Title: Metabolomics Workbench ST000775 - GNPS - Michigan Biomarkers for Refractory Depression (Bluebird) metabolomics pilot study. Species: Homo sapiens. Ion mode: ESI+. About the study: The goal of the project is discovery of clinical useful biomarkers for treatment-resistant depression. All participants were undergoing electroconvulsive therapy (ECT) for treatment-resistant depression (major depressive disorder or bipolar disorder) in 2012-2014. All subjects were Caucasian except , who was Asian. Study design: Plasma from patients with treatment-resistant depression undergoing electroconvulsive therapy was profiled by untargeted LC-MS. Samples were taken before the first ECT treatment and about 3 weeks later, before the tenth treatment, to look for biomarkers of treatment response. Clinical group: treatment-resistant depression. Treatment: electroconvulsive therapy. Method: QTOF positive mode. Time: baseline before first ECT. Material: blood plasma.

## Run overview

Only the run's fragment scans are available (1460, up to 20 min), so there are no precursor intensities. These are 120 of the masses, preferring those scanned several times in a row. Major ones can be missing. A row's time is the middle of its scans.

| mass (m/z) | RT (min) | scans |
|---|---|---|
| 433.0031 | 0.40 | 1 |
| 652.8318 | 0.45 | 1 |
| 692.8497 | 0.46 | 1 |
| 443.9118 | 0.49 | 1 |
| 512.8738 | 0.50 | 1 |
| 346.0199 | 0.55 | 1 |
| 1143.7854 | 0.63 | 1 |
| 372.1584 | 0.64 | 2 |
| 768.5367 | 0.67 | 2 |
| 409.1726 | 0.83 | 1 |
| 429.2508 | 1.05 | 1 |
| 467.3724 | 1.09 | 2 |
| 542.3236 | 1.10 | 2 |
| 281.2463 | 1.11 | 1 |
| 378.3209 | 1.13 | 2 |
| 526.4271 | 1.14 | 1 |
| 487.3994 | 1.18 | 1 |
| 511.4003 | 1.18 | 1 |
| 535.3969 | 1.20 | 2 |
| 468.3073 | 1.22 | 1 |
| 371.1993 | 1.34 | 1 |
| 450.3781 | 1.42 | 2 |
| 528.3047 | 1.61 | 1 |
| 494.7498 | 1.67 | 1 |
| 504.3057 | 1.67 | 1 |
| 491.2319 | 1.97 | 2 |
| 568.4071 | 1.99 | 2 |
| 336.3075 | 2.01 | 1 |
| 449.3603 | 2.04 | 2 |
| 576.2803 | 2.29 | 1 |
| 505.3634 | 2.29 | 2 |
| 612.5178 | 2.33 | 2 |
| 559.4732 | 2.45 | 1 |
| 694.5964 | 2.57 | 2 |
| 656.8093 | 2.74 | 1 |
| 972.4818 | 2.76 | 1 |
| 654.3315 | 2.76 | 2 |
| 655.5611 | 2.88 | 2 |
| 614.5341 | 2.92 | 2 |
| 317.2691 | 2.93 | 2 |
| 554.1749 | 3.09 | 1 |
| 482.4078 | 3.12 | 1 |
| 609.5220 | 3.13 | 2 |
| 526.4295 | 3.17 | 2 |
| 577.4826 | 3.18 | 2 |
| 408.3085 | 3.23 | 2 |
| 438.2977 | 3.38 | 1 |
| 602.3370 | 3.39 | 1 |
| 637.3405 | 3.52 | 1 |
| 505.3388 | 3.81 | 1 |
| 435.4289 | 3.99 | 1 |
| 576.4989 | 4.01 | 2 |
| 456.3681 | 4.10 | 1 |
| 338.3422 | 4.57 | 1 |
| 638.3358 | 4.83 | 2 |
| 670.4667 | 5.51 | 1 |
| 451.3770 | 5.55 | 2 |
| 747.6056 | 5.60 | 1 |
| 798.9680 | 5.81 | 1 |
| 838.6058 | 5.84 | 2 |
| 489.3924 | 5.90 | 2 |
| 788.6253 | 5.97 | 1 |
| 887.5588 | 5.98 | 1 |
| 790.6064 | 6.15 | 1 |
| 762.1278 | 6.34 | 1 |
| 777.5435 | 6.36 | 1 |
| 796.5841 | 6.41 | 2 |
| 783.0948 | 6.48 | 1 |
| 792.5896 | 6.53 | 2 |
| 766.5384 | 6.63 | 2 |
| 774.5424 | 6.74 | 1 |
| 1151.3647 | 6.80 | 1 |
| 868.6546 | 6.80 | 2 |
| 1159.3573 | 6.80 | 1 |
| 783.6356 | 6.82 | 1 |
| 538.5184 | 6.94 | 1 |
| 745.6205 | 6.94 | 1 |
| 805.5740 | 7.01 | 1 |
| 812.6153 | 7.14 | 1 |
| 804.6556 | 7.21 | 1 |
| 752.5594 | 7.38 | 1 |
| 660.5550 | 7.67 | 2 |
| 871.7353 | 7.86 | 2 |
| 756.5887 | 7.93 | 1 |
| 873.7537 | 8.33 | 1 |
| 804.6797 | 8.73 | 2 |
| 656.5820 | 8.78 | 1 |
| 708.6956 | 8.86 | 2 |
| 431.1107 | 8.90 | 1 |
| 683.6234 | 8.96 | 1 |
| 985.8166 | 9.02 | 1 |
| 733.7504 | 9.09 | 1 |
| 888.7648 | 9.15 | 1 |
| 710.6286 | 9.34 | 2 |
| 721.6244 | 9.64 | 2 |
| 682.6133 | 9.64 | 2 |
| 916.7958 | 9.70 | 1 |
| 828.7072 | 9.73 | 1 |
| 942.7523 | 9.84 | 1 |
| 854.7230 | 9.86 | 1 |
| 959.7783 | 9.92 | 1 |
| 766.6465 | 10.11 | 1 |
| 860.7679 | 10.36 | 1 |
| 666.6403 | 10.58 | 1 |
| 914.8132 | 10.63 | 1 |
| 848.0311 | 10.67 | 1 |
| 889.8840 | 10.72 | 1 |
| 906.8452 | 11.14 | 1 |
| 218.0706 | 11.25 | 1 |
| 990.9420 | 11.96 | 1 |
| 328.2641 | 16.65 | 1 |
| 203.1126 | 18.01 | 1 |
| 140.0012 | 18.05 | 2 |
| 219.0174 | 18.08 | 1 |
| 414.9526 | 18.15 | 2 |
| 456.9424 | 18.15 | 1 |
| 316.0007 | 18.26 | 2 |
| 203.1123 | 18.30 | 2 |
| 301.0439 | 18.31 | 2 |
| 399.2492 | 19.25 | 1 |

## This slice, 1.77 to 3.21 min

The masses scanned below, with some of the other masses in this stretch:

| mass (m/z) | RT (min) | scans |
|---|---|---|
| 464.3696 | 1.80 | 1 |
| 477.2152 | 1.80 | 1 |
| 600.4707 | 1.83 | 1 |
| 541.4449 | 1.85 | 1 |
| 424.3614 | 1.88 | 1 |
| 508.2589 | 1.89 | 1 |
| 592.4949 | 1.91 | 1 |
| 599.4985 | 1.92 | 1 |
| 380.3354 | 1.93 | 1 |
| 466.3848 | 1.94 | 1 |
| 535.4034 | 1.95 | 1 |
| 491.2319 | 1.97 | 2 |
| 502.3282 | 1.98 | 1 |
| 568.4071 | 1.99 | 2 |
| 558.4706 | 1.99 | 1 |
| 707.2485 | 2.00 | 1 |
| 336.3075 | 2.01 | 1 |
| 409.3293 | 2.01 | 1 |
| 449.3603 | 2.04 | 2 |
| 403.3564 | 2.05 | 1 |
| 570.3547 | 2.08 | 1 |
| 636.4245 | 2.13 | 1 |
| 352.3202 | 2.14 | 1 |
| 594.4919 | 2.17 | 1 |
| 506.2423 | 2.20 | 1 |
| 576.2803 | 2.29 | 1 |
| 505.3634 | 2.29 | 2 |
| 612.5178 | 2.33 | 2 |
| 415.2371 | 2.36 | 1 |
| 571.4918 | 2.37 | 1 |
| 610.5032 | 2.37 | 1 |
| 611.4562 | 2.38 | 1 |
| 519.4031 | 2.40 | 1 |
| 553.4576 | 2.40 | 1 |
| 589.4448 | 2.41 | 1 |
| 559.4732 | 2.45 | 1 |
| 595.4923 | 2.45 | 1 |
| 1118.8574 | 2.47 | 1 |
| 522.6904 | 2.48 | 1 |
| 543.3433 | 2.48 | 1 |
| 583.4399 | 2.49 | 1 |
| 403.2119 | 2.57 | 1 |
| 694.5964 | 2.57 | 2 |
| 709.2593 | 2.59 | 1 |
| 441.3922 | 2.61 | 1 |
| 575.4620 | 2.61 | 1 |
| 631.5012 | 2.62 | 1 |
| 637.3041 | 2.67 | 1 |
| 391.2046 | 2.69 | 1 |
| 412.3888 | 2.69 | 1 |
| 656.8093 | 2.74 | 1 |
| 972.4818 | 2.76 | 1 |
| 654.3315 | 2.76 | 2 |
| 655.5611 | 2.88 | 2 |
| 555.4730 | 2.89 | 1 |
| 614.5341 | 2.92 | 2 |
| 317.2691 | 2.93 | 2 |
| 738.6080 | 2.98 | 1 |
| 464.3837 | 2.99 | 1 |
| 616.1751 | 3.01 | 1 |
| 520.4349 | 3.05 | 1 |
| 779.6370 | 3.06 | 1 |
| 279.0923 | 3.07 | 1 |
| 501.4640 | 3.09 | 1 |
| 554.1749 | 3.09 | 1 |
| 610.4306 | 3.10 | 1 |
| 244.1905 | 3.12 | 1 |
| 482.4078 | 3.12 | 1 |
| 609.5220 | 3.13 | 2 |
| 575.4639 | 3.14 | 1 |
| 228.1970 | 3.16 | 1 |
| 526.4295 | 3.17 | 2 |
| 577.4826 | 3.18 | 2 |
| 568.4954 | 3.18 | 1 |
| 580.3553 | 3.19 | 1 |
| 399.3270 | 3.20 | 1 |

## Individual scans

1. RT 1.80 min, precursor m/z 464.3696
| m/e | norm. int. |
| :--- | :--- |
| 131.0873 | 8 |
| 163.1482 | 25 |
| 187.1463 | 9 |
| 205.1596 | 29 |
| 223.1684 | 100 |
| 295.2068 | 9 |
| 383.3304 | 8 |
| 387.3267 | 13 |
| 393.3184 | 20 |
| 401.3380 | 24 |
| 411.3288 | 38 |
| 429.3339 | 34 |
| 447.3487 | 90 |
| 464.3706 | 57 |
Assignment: Precursor loses H2O + NH3 to 429.3339. By mass alone: 163.1482 C12H19+. Candidate ion formulas, none certain: C28H50NO4+, score 0.23. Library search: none.

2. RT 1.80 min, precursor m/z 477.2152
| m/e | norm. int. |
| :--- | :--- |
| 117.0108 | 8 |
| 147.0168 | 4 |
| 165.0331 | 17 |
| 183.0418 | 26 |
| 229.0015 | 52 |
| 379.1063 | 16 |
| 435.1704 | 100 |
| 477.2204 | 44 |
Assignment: Best ion formula, uncertain: C22H39O7P2+. (p = 0.74). Class: Benzene and substituted derivatives.
Peak assignments: 477.2204: C22H39O7P2+ (precursor); 435.1704: C19H33O7P2+ loss of C3H6; 379.1063: C15H25O7P2+ loss of C7H14; 229.0015: C5H11O6P2+

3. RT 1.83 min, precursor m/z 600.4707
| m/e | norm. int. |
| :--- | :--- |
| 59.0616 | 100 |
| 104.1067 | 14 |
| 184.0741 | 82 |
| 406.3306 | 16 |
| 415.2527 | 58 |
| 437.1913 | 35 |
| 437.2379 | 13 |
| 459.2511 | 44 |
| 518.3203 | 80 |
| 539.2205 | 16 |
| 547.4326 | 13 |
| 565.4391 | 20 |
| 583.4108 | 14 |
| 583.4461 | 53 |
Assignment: Precursor loses NH3 to 583.4461. By mass alone: 104.1067 C5H14NO+, 59.0616 C2H7N2+. No formula scored well. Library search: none.

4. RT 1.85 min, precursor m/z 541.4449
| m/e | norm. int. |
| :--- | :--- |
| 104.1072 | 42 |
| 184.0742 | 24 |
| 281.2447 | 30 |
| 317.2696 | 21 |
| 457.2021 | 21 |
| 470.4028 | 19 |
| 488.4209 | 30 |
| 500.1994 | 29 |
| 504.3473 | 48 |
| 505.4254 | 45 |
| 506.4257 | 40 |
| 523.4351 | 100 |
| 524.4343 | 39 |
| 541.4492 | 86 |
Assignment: Best ion formula, uncertain: C32H61O6+. This scan alone may not settle the call.

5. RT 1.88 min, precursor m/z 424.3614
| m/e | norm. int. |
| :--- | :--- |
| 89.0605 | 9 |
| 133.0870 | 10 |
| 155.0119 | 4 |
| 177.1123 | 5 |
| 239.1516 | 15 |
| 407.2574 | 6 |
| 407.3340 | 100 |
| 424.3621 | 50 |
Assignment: By mass alone: 133.0870 C6H13O3+, 89.0605 C4H9O2+. Candidate ion formulas, none certain: C26H50NOS+, score 0.14. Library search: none.

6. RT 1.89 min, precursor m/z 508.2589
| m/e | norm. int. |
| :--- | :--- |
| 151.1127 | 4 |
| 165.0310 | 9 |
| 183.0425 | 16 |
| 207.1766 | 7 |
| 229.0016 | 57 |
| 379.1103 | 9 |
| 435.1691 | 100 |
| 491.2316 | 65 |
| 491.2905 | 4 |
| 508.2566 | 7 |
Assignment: Best ion formula, uncertain: C23H44NO7P2+. (p = 0.57).
Peak assignments: 508.2566: C23H44NO7P2+ (precursor); 491.2316: C23H41O7P2+ loss of NH3; 435.1691: C19H33O7P2+ loss of C4H11N; 379.1103: C15H25O7P2+ loss of C8H19N; 165.0310: C5H10O4P+; 151.1127: C10H15O+

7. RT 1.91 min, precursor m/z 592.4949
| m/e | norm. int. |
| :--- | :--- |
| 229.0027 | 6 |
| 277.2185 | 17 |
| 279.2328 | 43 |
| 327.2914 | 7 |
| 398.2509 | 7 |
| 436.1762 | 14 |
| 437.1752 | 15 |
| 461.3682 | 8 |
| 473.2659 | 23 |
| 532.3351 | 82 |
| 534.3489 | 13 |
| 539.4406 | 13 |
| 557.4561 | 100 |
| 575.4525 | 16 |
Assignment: Best ion formula, uncertain: C36H66NO5+.

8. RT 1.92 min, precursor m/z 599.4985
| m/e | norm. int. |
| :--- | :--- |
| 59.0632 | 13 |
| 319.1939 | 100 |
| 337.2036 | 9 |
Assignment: Best ion formula, uncertain: C34H67N2O6+. This ion alone may not settle the call.

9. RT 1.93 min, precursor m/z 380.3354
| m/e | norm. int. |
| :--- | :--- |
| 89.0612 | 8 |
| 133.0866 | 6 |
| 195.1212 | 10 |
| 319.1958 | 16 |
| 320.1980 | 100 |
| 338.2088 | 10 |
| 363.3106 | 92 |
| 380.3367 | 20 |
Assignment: Best ion formula, uncertain: C20H46NO5+. This ion alone may not settle the call. Much of the strong signal is not assigned to this ion.

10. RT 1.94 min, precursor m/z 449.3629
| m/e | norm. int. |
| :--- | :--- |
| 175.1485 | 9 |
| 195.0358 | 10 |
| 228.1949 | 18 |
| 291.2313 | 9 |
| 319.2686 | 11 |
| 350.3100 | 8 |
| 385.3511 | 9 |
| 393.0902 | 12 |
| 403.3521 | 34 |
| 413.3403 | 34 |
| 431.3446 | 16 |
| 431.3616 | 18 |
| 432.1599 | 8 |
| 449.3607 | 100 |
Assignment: Best ion formula, uncertain: C28H49O4+.

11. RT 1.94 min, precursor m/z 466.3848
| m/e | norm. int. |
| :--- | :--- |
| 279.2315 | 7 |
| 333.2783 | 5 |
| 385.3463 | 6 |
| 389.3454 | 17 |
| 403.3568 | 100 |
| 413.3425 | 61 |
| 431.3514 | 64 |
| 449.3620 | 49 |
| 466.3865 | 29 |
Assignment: A weak lead: FA 28:4;O2, C28H48O4, [M+NH4]+. (p = 0.59).
Peak assignments: 466.3865: C28H52NO4+ (precursor); 449.3620: C28H49O4+ loss of NH3; 431.3514: C28H47O3+ loss of H2O + NH3; 413.3425: C28H45O2+ loss of 2 H2O + NH3; 403.3568: C27H47O2+ loss of CH5NO2; 385.3463: C27H45O+; 333.2783: C22H37O2+ loss of C6H15NO2; 279.2315: C18H31O2+ loss of C10H21NO2

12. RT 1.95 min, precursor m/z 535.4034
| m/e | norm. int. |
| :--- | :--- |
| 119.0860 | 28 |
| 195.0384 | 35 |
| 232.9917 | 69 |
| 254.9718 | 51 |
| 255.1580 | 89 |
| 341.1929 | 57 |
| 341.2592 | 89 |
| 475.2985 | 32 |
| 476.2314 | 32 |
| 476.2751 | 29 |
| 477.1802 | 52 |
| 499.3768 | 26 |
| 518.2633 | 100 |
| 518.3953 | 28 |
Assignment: By mass alone: 119.0860 C9H11+. No formula scored well. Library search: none.

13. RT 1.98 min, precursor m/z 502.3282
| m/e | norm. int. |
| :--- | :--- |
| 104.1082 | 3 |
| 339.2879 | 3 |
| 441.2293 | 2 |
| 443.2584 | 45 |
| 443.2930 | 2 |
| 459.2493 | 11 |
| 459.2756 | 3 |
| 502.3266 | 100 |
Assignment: Precursor loses C3H9N to 443.2584. By mass alone: 104.1082 C5H14NO+. No formula scored well. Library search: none.

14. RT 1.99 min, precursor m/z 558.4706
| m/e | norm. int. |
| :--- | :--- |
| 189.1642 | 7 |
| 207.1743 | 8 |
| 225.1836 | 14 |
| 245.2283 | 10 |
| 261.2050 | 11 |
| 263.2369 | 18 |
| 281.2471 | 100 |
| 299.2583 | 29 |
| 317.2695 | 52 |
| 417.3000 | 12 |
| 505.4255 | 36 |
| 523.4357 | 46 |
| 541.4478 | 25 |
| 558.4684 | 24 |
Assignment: Best ion formula, uncertain: C32H64NO6+. (p = 0.89).
Peak assignments: 558.4684: C32H64NO6+ (precursor); 541.4478: C32H61O6+ loss of NH3; 523.4357: C32H59O5+ loss of H2O + NH3; 505.4255: C32H57O4+ loss of 2 H2O + NH3; 317.2695: C18H37O4+; 299.2583: C18H35O3+; 281.2471: C18H33O2+; 263.2369: C18H31O+; 261.2050: C14H29O4+; 245.2283: C18H29+; 207.1743: C14H23O+; 189.1642: C14H21+

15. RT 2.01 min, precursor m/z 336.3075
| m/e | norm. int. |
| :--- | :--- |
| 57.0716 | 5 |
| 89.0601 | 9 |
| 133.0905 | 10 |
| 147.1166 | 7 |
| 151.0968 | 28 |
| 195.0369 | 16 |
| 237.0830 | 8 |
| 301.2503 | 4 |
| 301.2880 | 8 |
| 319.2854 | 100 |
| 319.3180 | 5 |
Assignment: By mass alone: 89.0601 C4H9O2+. No formula scored well. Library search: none.

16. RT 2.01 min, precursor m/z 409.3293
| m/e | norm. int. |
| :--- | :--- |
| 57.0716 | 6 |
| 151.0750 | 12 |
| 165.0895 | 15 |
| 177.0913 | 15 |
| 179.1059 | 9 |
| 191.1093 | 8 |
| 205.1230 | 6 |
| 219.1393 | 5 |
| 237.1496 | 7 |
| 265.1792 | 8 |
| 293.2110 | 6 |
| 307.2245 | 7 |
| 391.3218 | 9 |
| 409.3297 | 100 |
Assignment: Precursor loses H2O to 391.3218. No formula scored well. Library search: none.

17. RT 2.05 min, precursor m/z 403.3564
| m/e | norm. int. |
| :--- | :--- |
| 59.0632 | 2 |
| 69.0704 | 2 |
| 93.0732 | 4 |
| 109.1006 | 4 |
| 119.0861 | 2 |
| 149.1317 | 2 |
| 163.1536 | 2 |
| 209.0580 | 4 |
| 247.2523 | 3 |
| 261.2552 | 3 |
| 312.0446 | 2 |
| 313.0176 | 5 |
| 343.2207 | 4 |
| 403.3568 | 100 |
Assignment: Best ion formula, uncertain: C27H47O2+.

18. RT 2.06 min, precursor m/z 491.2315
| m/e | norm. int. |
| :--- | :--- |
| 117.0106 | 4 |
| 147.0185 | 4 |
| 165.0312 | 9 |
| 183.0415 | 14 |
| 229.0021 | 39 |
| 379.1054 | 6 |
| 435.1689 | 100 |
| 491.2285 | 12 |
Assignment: Best ion formula, uncertain: C23H41O7P2+. (p = 0.59). Class: Benzene and substituted derivatives.
Peak assignments: 491.2285: C23H41O7P2+ (precursor); 435.1689: C19H33O7P2+ loss of C4H8; 379.1054: C15H25O7P2+ loss of C8H16; 229.0021: C5H11O6P2+; 165.0312: C5H10O4P+

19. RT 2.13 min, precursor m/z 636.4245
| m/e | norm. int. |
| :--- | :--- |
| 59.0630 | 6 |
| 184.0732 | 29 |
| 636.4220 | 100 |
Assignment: Best ion formula, uncertain: C32H63NO9P+. (p = 0.73). Class: Glycerophospholipids.
Possible structures for C32H63NO9P [M]+ (probability): CCCCCCCCCCCCCCCC(=O)OCCC(COP(=O)(O)OCC[N+](C)(C)C)OC(=O)CCCCCC=O (13%); CCCCCC=CCC=CCCCCCCCCCC(=O)OCC(COP(=O)(O)OCC[N+](C)(C)C)OCOCCOC (11%); other (76%)
Peak assignments: 636.4220: C32H63NO9P+ (precursor); 184.0732: C5H15NO4P+

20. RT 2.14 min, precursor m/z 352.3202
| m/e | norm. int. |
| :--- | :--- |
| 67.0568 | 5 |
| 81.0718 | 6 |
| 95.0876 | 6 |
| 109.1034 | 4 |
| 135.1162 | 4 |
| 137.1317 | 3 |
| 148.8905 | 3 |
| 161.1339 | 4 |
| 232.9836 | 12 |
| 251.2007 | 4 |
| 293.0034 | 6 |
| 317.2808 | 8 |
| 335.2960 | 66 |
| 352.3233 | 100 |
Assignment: Composition C22H42NO2+; not identified further. (p = 1.00).
Peak assignments: 352.3233: C22H42NO2+ (precursor); 335.2960: C22H39O2+ loss of NH3; 251.2007: C16H27O2+ loss of C6H15N; 161.1339: C12H17+; 137.1317: C10H17+; 135.1162: C10H15+

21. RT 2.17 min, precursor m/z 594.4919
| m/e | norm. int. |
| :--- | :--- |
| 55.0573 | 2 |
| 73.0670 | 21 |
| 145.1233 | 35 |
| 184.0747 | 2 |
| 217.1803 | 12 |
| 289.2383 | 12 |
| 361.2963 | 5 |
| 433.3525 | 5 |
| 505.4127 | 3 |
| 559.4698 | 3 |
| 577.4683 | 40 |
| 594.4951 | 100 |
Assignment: C32H68NO8+; most likely C32H64O8 as [M+NH4]+. No structure assigned. (p = 0.76).
Possible structures for C32H64O8 [M+NH4]+ (probability): 1,6,11,16,21,26,31,36-octaoxacyclotetracontane, C1CCOCCCCOCCCCOCCCCOCCCCOCCCCOCCCCOCCCCOC1 (49%); other (51%)
Peak assignments: 594.4951: C32H68NO8+ (precursor); 577.4683: C32H65O8+ loss of NH3; 505.4127: C28H57O7+ loss of C4H11NO; 433.3525: C24H49O6+ loss of C8H19NO2; 361.2963: C20H41O5+; 289.2383: C16H33O4+; 217.1803: C12H25O3+; 145.1233: C8H17O2+

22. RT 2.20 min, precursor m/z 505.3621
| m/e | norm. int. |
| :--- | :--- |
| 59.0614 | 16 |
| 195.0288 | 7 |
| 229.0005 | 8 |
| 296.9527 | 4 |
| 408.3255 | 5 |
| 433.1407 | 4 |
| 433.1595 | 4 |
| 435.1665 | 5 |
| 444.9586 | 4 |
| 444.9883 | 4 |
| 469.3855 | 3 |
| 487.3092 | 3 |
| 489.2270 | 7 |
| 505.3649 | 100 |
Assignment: Precursor loses HCl to 469.3855. By mass alone: 59.0614 C2H7N2+. No formula scored well. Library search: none.

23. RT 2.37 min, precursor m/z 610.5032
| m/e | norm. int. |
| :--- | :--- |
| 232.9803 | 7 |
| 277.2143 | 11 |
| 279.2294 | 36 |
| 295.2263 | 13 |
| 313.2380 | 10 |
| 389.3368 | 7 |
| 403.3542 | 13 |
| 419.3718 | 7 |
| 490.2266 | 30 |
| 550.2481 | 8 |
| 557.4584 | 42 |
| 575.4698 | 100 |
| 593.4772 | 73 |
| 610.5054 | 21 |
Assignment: C36H68NO6+; most likely C36H64O6 as [M+NH4]+. No structure assigned. (p = 0.94).
Peak assignments: 610.5054: C36H68NO6+ (precursor); 593.4772: C36H65O6+ loss of NH3; 575.4698: C36H63O5+ loss of H2O + NH3; 557.4584: C36H61O4+ loss of 2 H2O + NH3; 419.3718: C24H51O5+ loss of C12H17NO; 313.2380: C18H33O4+; 295.2263: C18H31O3+

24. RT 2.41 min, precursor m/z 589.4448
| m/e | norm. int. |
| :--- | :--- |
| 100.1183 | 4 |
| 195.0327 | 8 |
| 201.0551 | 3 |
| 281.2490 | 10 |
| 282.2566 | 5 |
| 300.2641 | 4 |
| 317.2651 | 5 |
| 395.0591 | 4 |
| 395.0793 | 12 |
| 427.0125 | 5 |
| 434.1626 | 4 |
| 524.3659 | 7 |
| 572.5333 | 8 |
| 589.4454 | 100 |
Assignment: No formula scored well. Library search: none.

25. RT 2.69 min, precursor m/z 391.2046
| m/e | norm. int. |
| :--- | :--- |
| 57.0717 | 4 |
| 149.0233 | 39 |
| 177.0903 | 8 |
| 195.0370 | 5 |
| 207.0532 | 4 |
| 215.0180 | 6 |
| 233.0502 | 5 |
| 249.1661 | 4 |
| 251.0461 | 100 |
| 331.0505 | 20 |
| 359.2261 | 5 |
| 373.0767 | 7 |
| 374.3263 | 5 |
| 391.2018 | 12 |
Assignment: [M+H]+ of C22H31O4P; probably Isodecyl diphenyl phosphate, CC(C)CCCCCCCOP(=O)(Oc1ccccc1)Oc1ccccc1 or a near isomer. (p = 0.76). Class: Organic phosphoric acids and derivatives.
Possible structures for C22H31O4P [M+H]+ (probability): Isodecyl diphenyl phosphate, CC(C)CCCCCCCOP(=O)(Oc1ccccc1)Oc1ccccc1 (47%); 3,7-dimethyloctyl diphenyl phosphate, CC(C)CCCC(C)CCOP(=O)(Oc1ccccc1)Oc1ccccc1 (7%); decyl diphenyl phosphate, CCCCCCCCCCOP(=O)(Oc1ccccc1)Oc1ccccc1 (3%); other (43%)
Peak assignments: 391.2018: C22H32O4P+ (precursor); 251.0461: C12H12O4P+ loss of C10H20; 249.1661: C19H21+

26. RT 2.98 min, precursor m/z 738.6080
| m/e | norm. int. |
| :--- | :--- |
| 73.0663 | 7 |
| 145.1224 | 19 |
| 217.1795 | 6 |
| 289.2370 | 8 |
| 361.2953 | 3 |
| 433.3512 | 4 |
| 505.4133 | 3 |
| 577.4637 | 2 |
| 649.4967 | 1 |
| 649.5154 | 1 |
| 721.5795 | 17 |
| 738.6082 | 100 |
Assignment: Best ion formula, uncertain: C40H84NO10+. (p = 0.64).
Possible structures for C40H80O10 [M+NH4]+ (probability): 1,6,11,16,21,26,31,36,41,46-decaoxacyclopentacontane, C1CCOCCCCOCCCCOCCCCOCCCCOCCCCOCCCCOCCCCOCCCCOCCCCOC1 (46%); other (54%)
Peak assignments: 738.6082: C40H84NO10+ (precursor); 721.5795: C40H81O10+ loss of NH3; 505.4133: C28H57O7+; 433.3512: C24H49O6+; 361.2953: C20H41O5+; 289.2370: C16H33O4+; 217.1795: C12H25O3+; 145.1224: C8H17O2+

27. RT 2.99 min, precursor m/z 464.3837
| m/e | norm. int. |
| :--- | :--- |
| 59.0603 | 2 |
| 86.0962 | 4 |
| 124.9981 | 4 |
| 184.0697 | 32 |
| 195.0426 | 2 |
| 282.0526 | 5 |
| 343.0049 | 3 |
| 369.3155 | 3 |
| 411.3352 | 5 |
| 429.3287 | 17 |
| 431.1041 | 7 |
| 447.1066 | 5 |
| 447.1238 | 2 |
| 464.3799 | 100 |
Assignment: By mass alone: 86.0962 C5H12N+, 59.0603 C2H7N2+. No formula scored well. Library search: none.

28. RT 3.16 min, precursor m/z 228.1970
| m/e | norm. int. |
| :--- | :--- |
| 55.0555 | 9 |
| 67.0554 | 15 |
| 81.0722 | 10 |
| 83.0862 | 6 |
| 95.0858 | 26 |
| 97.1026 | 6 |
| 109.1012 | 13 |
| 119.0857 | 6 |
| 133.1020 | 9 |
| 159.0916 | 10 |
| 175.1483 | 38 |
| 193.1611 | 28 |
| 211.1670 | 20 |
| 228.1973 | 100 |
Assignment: Composition C13H26NO2+; not identified further. (p = 1.00). Class: Fatty Acyls.
Peak assignments: 228.1973: C13H26NO2+ (precursor); 175.1483: C13H19+ loss of 2 H2O + NH3; 133.1020: C10H13+; 119.0857: C9H11+; 109.1012: C8H13+ loss of C5H13NO2; 97.1026: C7H13+ loss of C6H13NO2; 95.0858: C7H11+ loss of C6H15NO2; 83.0862: C6H11+ loss of C7H15NO2; 67.0554: C5H7+ loss of C8H19NO2; 55.0555: C4H7+ loss of C9H19NO2

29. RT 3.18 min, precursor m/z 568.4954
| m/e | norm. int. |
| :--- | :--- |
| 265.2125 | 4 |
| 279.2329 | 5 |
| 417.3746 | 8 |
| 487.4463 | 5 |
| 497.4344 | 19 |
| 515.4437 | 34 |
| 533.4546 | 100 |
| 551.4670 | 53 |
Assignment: Best ion formula, uncertain: C34H66NO5+. (p = 0.58).
Peak assignments: 551.4670: C34H63O5+ loss of NH3; 533.4546: C34H61O4+ loss of H2O + NH3; 515.4437: C34H59O3+ loss of 2 H2O + NH3; 497.4344: C34H57O2+; 279.2329: C18H31O2+

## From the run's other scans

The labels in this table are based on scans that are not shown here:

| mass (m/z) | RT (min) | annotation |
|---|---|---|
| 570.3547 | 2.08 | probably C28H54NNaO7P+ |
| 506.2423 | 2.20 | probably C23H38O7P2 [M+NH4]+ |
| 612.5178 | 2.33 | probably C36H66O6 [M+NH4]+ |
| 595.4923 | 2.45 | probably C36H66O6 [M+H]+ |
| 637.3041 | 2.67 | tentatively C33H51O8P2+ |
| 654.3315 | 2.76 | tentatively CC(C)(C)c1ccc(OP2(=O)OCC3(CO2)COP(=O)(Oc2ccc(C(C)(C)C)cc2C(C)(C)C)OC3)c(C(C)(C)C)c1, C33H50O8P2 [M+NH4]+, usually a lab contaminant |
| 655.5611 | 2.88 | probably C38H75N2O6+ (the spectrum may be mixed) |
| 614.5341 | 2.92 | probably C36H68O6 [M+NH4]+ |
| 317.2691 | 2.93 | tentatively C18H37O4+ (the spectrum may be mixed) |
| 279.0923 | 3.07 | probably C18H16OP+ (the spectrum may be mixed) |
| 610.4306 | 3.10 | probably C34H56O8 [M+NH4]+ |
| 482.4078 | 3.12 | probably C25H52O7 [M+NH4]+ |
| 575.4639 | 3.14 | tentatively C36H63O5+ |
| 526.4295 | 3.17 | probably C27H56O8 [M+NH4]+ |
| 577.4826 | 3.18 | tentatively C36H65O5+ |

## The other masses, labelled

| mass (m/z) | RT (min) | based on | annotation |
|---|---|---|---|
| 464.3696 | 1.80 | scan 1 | unlabelled |
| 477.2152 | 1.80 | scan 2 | tentatively C22H39O7P2+ |
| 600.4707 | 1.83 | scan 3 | unlabelled |
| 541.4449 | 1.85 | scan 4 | tentatively C32H61O6+ |
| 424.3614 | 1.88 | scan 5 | unlabelled |
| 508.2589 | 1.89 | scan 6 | tentatively C23H44NO7P2+ |
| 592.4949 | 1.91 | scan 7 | tentatively C36H66NO5+ |
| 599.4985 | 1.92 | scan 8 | tentatively C34H67N2O6+ |
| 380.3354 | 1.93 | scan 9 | tentatively C20H46NO5+ (the spectrum may be mixed) |
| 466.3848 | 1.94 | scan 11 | tentatively FA 28:4;O2, C28H48O4 [M+NH4]+ |
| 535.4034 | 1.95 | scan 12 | unlabelled |
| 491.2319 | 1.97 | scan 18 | tentatively C23H41O7P2+ |
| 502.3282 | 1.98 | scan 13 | unlabelled |
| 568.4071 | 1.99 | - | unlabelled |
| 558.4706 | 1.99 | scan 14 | tentatively C32H64NO6+ |
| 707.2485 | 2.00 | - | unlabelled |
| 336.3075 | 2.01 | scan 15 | unlabelled |
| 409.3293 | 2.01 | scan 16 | unlabelled |
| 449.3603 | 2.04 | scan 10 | tentatively C28H49O4+ |
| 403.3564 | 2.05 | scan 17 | tentatively C27H47O2+ |
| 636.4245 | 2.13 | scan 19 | tentatively C32H63NO9P+ |
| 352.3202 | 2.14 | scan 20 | C22H42NO2+ |
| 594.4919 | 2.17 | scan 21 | probably C32H64O8 [M+NH4]+ |
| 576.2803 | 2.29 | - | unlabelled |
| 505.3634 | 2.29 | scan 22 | unlabelled |
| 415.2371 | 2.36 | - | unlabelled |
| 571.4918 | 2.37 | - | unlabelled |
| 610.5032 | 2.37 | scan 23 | probably C36H64O6 [M+NH4]+ |
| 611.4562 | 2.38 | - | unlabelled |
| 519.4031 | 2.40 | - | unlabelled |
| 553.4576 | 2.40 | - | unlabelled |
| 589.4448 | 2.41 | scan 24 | unlabelled |
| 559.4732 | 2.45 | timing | probably [M+H-2H2O]+ of the molecule that gives 595.4923 (C36H66O6) |
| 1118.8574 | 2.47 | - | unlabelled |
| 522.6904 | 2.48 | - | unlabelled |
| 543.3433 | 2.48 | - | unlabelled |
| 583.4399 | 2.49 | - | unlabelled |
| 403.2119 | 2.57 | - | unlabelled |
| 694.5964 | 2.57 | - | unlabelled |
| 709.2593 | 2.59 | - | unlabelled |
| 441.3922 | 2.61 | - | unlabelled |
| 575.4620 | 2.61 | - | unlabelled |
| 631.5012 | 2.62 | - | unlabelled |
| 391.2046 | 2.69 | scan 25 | likely Isodecyl diphenyl phosphate or an isomer, C22H31O4P [M+H]+, usually a lab contaminant |
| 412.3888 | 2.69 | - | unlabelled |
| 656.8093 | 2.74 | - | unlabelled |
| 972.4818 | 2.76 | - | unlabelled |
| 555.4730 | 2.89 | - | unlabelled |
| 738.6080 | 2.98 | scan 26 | tentatively C40H84NO10+ |
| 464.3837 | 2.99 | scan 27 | unlabelled |
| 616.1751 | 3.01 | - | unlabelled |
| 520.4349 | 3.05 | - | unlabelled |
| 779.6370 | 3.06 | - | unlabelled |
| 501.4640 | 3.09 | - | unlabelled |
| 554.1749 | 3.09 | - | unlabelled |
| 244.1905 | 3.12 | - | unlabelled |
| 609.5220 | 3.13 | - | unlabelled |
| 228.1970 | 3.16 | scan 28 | C13H26NO2+ |
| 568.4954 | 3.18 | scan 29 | tentatively C34H66NO5+ |
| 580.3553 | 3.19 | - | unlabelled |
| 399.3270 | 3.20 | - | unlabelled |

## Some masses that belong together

- At 2.45 min, 2 masses probably come from one molecule, C36H66O6: 595.4923 [M+H]+ and 559.4732 [M+H-2H2O]+.